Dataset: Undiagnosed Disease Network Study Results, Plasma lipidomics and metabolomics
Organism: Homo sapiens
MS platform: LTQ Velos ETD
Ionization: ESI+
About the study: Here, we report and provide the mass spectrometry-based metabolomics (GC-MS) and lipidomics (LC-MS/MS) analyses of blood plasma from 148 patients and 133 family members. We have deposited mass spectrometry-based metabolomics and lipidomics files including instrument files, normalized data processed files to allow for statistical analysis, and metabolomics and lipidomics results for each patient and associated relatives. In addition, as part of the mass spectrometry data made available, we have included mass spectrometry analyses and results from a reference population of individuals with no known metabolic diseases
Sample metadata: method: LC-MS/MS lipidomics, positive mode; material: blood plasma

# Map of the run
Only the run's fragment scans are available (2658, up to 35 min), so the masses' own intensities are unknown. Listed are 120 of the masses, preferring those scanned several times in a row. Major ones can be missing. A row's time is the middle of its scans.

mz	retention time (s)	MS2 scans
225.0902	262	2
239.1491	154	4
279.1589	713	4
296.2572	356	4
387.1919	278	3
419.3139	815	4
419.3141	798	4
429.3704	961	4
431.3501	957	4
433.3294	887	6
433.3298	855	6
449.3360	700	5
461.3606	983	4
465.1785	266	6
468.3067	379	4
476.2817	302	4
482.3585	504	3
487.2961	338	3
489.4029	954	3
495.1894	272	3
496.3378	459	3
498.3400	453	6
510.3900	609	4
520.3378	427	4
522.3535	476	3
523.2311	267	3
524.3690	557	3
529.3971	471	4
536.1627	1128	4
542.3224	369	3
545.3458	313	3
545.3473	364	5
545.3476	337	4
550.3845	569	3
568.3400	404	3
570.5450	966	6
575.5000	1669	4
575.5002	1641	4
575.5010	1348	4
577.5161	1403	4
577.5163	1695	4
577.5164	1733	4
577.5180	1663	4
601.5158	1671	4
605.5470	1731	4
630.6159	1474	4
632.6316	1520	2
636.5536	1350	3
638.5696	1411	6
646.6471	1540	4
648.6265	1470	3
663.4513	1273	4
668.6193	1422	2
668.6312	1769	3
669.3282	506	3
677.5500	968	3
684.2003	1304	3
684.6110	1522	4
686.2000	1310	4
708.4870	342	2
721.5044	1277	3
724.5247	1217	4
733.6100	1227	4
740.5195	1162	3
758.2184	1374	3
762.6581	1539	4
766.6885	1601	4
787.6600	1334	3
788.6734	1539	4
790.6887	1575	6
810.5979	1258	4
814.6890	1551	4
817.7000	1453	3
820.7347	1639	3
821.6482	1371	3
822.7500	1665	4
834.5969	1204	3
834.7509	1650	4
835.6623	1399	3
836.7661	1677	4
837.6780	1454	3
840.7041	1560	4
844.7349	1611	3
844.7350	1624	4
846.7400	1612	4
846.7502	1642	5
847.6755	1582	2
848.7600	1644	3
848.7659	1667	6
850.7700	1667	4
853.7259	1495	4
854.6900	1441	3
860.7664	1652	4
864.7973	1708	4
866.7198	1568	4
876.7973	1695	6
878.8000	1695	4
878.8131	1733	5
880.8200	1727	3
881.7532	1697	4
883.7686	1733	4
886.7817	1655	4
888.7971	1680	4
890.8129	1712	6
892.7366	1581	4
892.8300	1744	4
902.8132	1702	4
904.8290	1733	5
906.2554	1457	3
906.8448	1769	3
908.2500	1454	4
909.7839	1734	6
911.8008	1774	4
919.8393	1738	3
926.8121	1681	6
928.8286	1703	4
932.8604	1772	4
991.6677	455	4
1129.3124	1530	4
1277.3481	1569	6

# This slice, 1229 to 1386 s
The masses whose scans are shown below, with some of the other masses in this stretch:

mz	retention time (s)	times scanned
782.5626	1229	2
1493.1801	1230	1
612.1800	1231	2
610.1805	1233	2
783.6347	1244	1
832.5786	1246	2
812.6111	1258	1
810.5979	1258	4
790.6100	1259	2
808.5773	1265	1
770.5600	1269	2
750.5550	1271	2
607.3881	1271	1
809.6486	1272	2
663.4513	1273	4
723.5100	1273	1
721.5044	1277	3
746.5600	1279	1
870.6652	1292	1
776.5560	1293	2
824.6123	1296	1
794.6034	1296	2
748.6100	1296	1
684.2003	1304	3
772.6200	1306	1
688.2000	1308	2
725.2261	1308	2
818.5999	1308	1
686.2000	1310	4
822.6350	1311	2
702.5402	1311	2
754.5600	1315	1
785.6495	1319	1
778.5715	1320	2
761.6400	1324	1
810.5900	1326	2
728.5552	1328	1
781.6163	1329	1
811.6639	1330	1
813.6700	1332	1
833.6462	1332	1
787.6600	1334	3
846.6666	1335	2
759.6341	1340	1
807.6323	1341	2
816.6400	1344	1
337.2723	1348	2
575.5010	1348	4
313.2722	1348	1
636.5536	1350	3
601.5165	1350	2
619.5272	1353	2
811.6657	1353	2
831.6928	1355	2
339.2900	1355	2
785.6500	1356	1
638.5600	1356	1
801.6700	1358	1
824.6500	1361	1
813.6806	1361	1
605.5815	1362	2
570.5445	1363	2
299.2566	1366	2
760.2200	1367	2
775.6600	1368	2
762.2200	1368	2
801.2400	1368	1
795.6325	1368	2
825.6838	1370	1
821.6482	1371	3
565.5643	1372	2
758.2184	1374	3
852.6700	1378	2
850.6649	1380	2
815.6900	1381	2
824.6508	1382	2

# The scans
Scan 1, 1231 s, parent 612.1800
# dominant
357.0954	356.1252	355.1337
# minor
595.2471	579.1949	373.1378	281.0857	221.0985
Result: Reads as siloxane background ion. This scan alone may not settle the call. Confidence 0.93.

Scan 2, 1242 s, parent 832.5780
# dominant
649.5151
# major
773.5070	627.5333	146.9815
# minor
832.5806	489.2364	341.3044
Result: Tentatively the lipid PC 38:4 (C46H84NO8P, [M+Na]+). Confidence 0.50.
Annotated peaks:
- 832.5806 C46H84NNaO8P+ (precursor)
- 773.5070 C43H75NaO8P+ (C3H9N lost)
- 627.5333 C41H71O4+
- 489.2364 C25H39NaO6P+
- 341.3044 C21H41O3+
- 146.9815 C2H5NaO4P+

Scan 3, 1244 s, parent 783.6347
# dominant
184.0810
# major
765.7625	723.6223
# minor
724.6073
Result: Ion formula probably C45H88N2O6P+. This scan alone may not settle the call.

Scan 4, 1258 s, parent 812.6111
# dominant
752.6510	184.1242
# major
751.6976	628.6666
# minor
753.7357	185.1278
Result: Ion formula probably C44H88NNaO8P+. Much of the strong signal is not assigned to this ion.

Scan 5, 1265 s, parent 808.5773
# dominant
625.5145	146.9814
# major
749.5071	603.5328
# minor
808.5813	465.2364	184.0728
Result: C44H84NNaO8P+; most likely C44H84NO8P as [M+Na]+. No structure assigned. Confidence 0.70. Likely class: Glycerophospholipids.
Annotated peaks:
- 808.5813 C44H84NNaO8P+ (precursor)
- 749.5071 C41H75NaO8P+ (C3H9N lost)
- 465.2364 C23H39NaO6P+
- 146.9814 C2H5NaO4P+

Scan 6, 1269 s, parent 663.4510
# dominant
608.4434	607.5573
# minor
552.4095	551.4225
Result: Composition C42H64O4P+; not identified further. This scan alone may not settle the call. Much of the strong signal is not assigned to this ion.

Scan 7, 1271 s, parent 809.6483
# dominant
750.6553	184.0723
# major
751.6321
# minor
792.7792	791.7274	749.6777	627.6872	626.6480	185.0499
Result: Tentatively the lipid SM 42:4;O2 (C47H89N2O6P, [M+H]+). This scan alone may not settle the call. Confidence 0.68.
Annotated peaks:
- 751.6321 C46H88O5P+ (CH2N2O lost)
- 184.0723 C5H15NO4P+

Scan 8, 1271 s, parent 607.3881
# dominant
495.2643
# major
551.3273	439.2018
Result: C38H56O4P+; most likely C38H55O4P as [M+H]+. No structure assigned. Confidence 0.88. Likely class: Organic phosphoric acids and derivatives.
Ranked candidates for C38H55O4P [M+H]+:
- CC(C)(C)c1ccc(OP(=O)(Oc2ccc(C(C)(C)C)cc2C(C)(C)C)Oc2ccc(C(C)(C)C)cc2C(C)(C)C)cc1 (in silico), p=16%
- (2-tert-butylphenyl) bis(2,4-ditert-butylphenyl) phosphate, CC(C)(C)c1ccc(OP(=O)(Oc2ccccc2C(C)(C)C)Oc2ccc(C(C)(C)C)cc2C(C)(C)C)c(C(C)(C)C)c1, p=4%
- something else, p=80%
Annotated peaks:
- 551.3273 C34H48O4P+ (C4H8 lost)
- 495.2643 C30H40O4P+ (C8H16 lost)
- 439.2018 C26H32O4P+ (C12H24 lost)

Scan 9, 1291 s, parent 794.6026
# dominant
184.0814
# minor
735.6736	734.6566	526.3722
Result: Ion formula probably C46H85NO7P+.

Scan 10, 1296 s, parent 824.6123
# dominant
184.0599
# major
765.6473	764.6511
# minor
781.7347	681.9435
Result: Ion formula probably C47H87NO8P+.
Annotated peaks:
- 184.0599 C8H10NO4+

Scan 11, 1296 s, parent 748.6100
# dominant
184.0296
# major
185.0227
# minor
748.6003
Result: Ion formula probably C42H85NO7P+. The selected precursor is its M+2 isotope peak. Confidence 0.53.

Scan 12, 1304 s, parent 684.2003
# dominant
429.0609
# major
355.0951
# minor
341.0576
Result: Reads as siloxane background ion. This scan alone may not settle the call. Confidence 0.93.

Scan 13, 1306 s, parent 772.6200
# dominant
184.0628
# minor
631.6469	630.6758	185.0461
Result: Ion formula probably C44H87NO7P+. This scan alone may not settle the call. Much of the strong signal is not assigned to this ion.

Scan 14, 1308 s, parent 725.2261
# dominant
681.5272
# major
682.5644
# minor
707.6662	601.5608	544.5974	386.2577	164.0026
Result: Ion formula probably C33H41O18+. This scan alone may not settle the call. Much of the strong signal is not assigned to this ion.

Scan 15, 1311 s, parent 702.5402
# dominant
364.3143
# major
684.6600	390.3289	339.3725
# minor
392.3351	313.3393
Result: Ion formula probably C39H77NO7P+. This scan alone may not settle the call.

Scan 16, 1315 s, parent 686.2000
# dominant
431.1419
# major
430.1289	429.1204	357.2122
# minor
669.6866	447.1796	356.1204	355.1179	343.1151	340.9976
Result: Reads as siloxane background ion. This scan alone may not settle the call. Confidence 0.93.

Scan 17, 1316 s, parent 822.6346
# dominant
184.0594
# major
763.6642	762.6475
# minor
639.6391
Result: Likely the lipid PC O-40:5 (C48H88NO7P, [M+H]+). This scan alone may not settle the call. Confidence 0.82.
Annotated peaks:
- 639.6391 C45H83O+ (C3H6NO6P lost)
- 184.0594 C8H10NO4+

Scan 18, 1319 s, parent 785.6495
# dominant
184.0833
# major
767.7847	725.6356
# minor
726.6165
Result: C45H90N2O6P+; most likely C45H89N2O6P as [M+H]+. No structure assigned. This scan alone may not settle the call. Confidence 0.78.
Annotated peaks:
- 726.6165 C43H85NO5P+ (C2H5NO lost)
- 184.0833 C8H12N2O3+•

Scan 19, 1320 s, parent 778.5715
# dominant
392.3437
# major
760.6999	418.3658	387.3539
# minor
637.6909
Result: Composition C45H81NO7P+; not identified further. Confidence 0.98. Likely class: Glycerophospholipids. This scan alone may not settle the call.
Annotated peaks:
- 418.3658 C27H48NO2+

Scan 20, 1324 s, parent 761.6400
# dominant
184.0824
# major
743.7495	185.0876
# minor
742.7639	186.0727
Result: Ion formula probably C43H88N2O6P+. The selected precursor is its M+2 isotope peak.

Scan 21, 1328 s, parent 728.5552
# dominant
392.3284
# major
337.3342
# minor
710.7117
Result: Composition C41H79NO7P+; not identified further. Confidence 0.94. Likely class: Glycerophospholipids. This scan alone may not settle the call.

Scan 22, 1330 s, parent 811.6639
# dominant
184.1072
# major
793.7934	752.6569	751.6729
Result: Ion formula probably C47H92N2O6P+. This scan alone may not settle the call. Much of the strong signal is not assigned to this ion.

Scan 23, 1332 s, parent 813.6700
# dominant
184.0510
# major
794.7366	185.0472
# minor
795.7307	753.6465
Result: Tentatively the lipid SM 42:3;O2 (C47H91N2O6P, [M+H]+). The selected precursor is its M+2 isotope peak. Confidence 0.54.

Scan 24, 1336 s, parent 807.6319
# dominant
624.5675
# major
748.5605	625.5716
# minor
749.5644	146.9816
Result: Tentatively the lipid SM 40:2;O2 (C45H89N2O6P, [M+Na]+). Confidence 0.50.
Annotated peaks:
- 748.5605 C42H80NNaO6P+ (C3H9N lost)
- 146.9816 C2H5NaO4P+

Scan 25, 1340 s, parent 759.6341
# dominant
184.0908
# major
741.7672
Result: Ion formula probably C43H88N2O6P+. This scan alone may not settle the call. Much of the strong signal is not assigned to this ion.

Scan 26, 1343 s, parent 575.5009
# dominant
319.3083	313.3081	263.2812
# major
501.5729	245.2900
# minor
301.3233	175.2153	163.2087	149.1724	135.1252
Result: Composition C37H67O4+; not identified further. This scan alone may not settle the call.

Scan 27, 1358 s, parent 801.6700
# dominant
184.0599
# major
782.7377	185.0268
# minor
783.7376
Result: Ion formula probably C46H92N2O6P+. The selected precursor is its M+2 isotope peak.

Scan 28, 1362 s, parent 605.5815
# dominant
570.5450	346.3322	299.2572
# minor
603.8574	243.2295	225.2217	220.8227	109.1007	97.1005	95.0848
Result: Reads as inorganic or metal-containing ion. This scan alone may not settle the call. Confidence 0.78.

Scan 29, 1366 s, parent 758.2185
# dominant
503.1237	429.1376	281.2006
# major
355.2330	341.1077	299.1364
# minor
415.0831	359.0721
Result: Reads as siloxane background ion. This scan alone may not settle the call. Confidence 0.93.

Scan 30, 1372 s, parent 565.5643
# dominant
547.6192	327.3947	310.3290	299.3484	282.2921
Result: Composition C36H73N2O2+; not identified further. This scan alone may not settle the call. Much of the strong signal is not assigned to this ion.

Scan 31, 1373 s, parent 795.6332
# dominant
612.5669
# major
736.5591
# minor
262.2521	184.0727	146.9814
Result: C44H89N2NaO6P+; most likely C44H89N2O6P as [M+Na]+. No structure assigned. Confidence 0.76. Likely class: Sphingolipids.
Annotated peaks:
- 736.5591 C41H80NNaO6P+ (C3H9N lost)
- 262.2521 C18H32N+
- 146.9814 C2H5NaO4P+

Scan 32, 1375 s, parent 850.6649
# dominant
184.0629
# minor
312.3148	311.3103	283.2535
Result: Ion formula probably C50H93NO7P+. Much of the strong signal is not assigned to this ion.

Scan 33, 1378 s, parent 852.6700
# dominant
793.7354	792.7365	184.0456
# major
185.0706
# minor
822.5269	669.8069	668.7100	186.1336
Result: Ion formula probably C50H93NO7P+. The selected precursor is its M+2 isotope peak.

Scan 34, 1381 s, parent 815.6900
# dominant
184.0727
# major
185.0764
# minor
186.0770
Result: Ion formula probably C47H94N2O6P+. The selected precursor is its M+2 isotope peak. Confidence 0.51.

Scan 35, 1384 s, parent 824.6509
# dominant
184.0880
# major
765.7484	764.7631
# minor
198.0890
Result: Ion formula probably C48H91NO7P+. This scan alone may not settle the call. Confidence 0.70.
Annotated peaks:
- 198.0890 C6H17NO4P+

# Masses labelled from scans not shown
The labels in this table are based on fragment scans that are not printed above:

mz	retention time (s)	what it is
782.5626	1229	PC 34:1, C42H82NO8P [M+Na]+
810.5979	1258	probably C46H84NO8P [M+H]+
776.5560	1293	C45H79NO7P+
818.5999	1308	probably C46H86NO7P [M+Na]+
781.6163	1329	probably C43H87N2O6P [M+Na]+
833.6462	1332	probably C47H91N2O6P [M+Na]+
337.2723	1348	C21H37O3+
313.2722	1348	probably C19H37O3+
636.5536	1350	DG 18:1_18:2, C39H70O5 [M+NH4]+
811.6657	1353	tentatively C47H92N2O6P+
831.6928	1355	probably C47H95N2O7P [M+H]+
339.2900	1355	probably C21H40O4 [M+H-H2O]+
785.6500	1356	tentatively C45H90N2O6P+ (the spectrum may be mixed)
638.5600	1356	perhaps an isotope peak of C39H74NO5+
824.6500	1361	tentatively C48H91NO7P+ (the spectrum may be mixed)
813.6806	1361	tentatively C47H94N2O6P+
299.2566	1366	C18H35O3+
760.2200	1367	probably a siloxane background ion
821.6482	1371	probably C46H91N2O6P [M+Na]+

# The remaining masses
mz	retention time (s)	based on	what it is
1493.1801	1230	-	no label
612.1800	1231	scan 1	probably a siloxane background ion
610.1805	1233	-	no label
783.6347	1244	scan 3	tentatively C45H88N2O6P+
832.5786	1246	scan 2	tentatively PC 38:4, C46H84NO8P [M+Na]+
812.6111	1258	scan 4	tentatively C44H88NNaO8P+ (the spectrum may be mixed)
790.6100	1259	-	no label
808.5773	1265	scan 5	probably C44H84NO8P [M+Na]+
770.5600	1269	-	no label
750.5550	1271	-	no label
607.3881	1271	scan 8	probably C38H55O4P [M+H]+
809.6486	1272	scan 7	tentatively SM 42:4;O2, C47H89N2O6P [M+H]+
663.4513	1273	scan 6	probably C42H64O4P+ (the spectrum may be mixed)
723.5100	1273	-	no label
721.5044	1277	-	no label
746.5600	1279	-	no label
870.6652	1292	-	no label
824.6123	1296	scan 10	tentatively C47H87NO8P+
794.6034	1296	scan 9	tentatively C46H85NO7P+
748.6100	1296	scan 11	perhaps an isotope peak of C42H85NO7P+
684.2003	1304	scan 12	probably a siloxane background ion
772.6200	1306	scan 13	tentatively C44H87NO7P+ (the spectrum may be mixed)
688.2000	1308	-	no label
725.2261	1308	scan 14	tentatively C33H41O18+ (the spectrum may be mixed)
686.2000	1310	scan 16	probably a siloxane background ion
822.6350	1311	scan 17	likely PC O-40:5, C48H88NO7P [M+H]+
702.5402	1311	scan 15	tentatively C39H77NO7P+
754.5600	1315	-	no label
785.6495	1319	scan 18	probably C45H89N2O6P [M+H]+
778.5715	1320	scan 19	probably C45H81NO7P+
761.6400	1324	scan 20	perhaps an isotope peak of C43H88N2O6P+
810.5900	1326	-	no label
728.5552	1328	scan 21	probably C41H79NO7P+
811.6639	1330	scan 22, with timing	probably [M+H]+ of the molecule that gives 833.6462 (C47H91N2O6P)
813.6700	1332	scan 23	perhaps an isotope peak of C47H92N2O6P+
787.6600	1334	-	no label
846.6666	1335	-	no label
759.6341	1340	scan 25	tentatively C43H88N2O6P+ (the spectrum may be mixed)
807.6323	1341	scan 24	tentatively SM 40:2;O2, C45H89N2O6P [M+Na]+
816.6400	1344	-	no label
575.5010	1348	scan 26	probably C37H67O4+
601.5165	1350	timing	probably [M+H-H2O]+ of the molecule that gives 636.5536 (DG 18:1_18:2)
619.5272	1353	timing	probably [M+H]+ of the molecule that gives 636.5536 (DG 18:1_18:2)
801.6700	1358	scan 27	perhaps an isotope peak of C46H92N2O6P+
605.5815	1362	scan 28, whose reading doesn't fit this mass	no label
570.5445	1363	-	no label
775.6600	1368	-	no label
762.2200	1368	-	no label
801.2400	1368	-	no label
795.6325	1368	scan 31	probably C44H89N2O6P [M+Na]+
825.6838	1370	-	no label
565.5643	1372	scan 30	probably C36H73N2O2+ (the spectrum may be mixed)
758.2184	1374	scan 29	probably a siloxane background ion
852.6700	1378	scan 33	perhaps an isotope peak of C50H93NO7P+
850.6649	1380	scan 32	tentatively C50H93NO7P+ (the spectrum may be mixed)
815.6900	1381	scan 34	perhaps an isotope peak of C47H94N2O6P+
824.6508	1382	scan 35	tentatively C48H91NO7P+

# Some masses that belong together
- At 1332 s, 2 masses probably come from one molecule, C47H91N2O6P: 833.6462 [M+Na]+ and 811.6639 [M+H]+.
- At 1350 s, 3 masses probably come from one molecule, DG 18:1_18:2 (C39H70O5): 636.5536 [M+NH4]+, 619.5272 [M+H]+ and 601.5165 [M+H-H2O]+.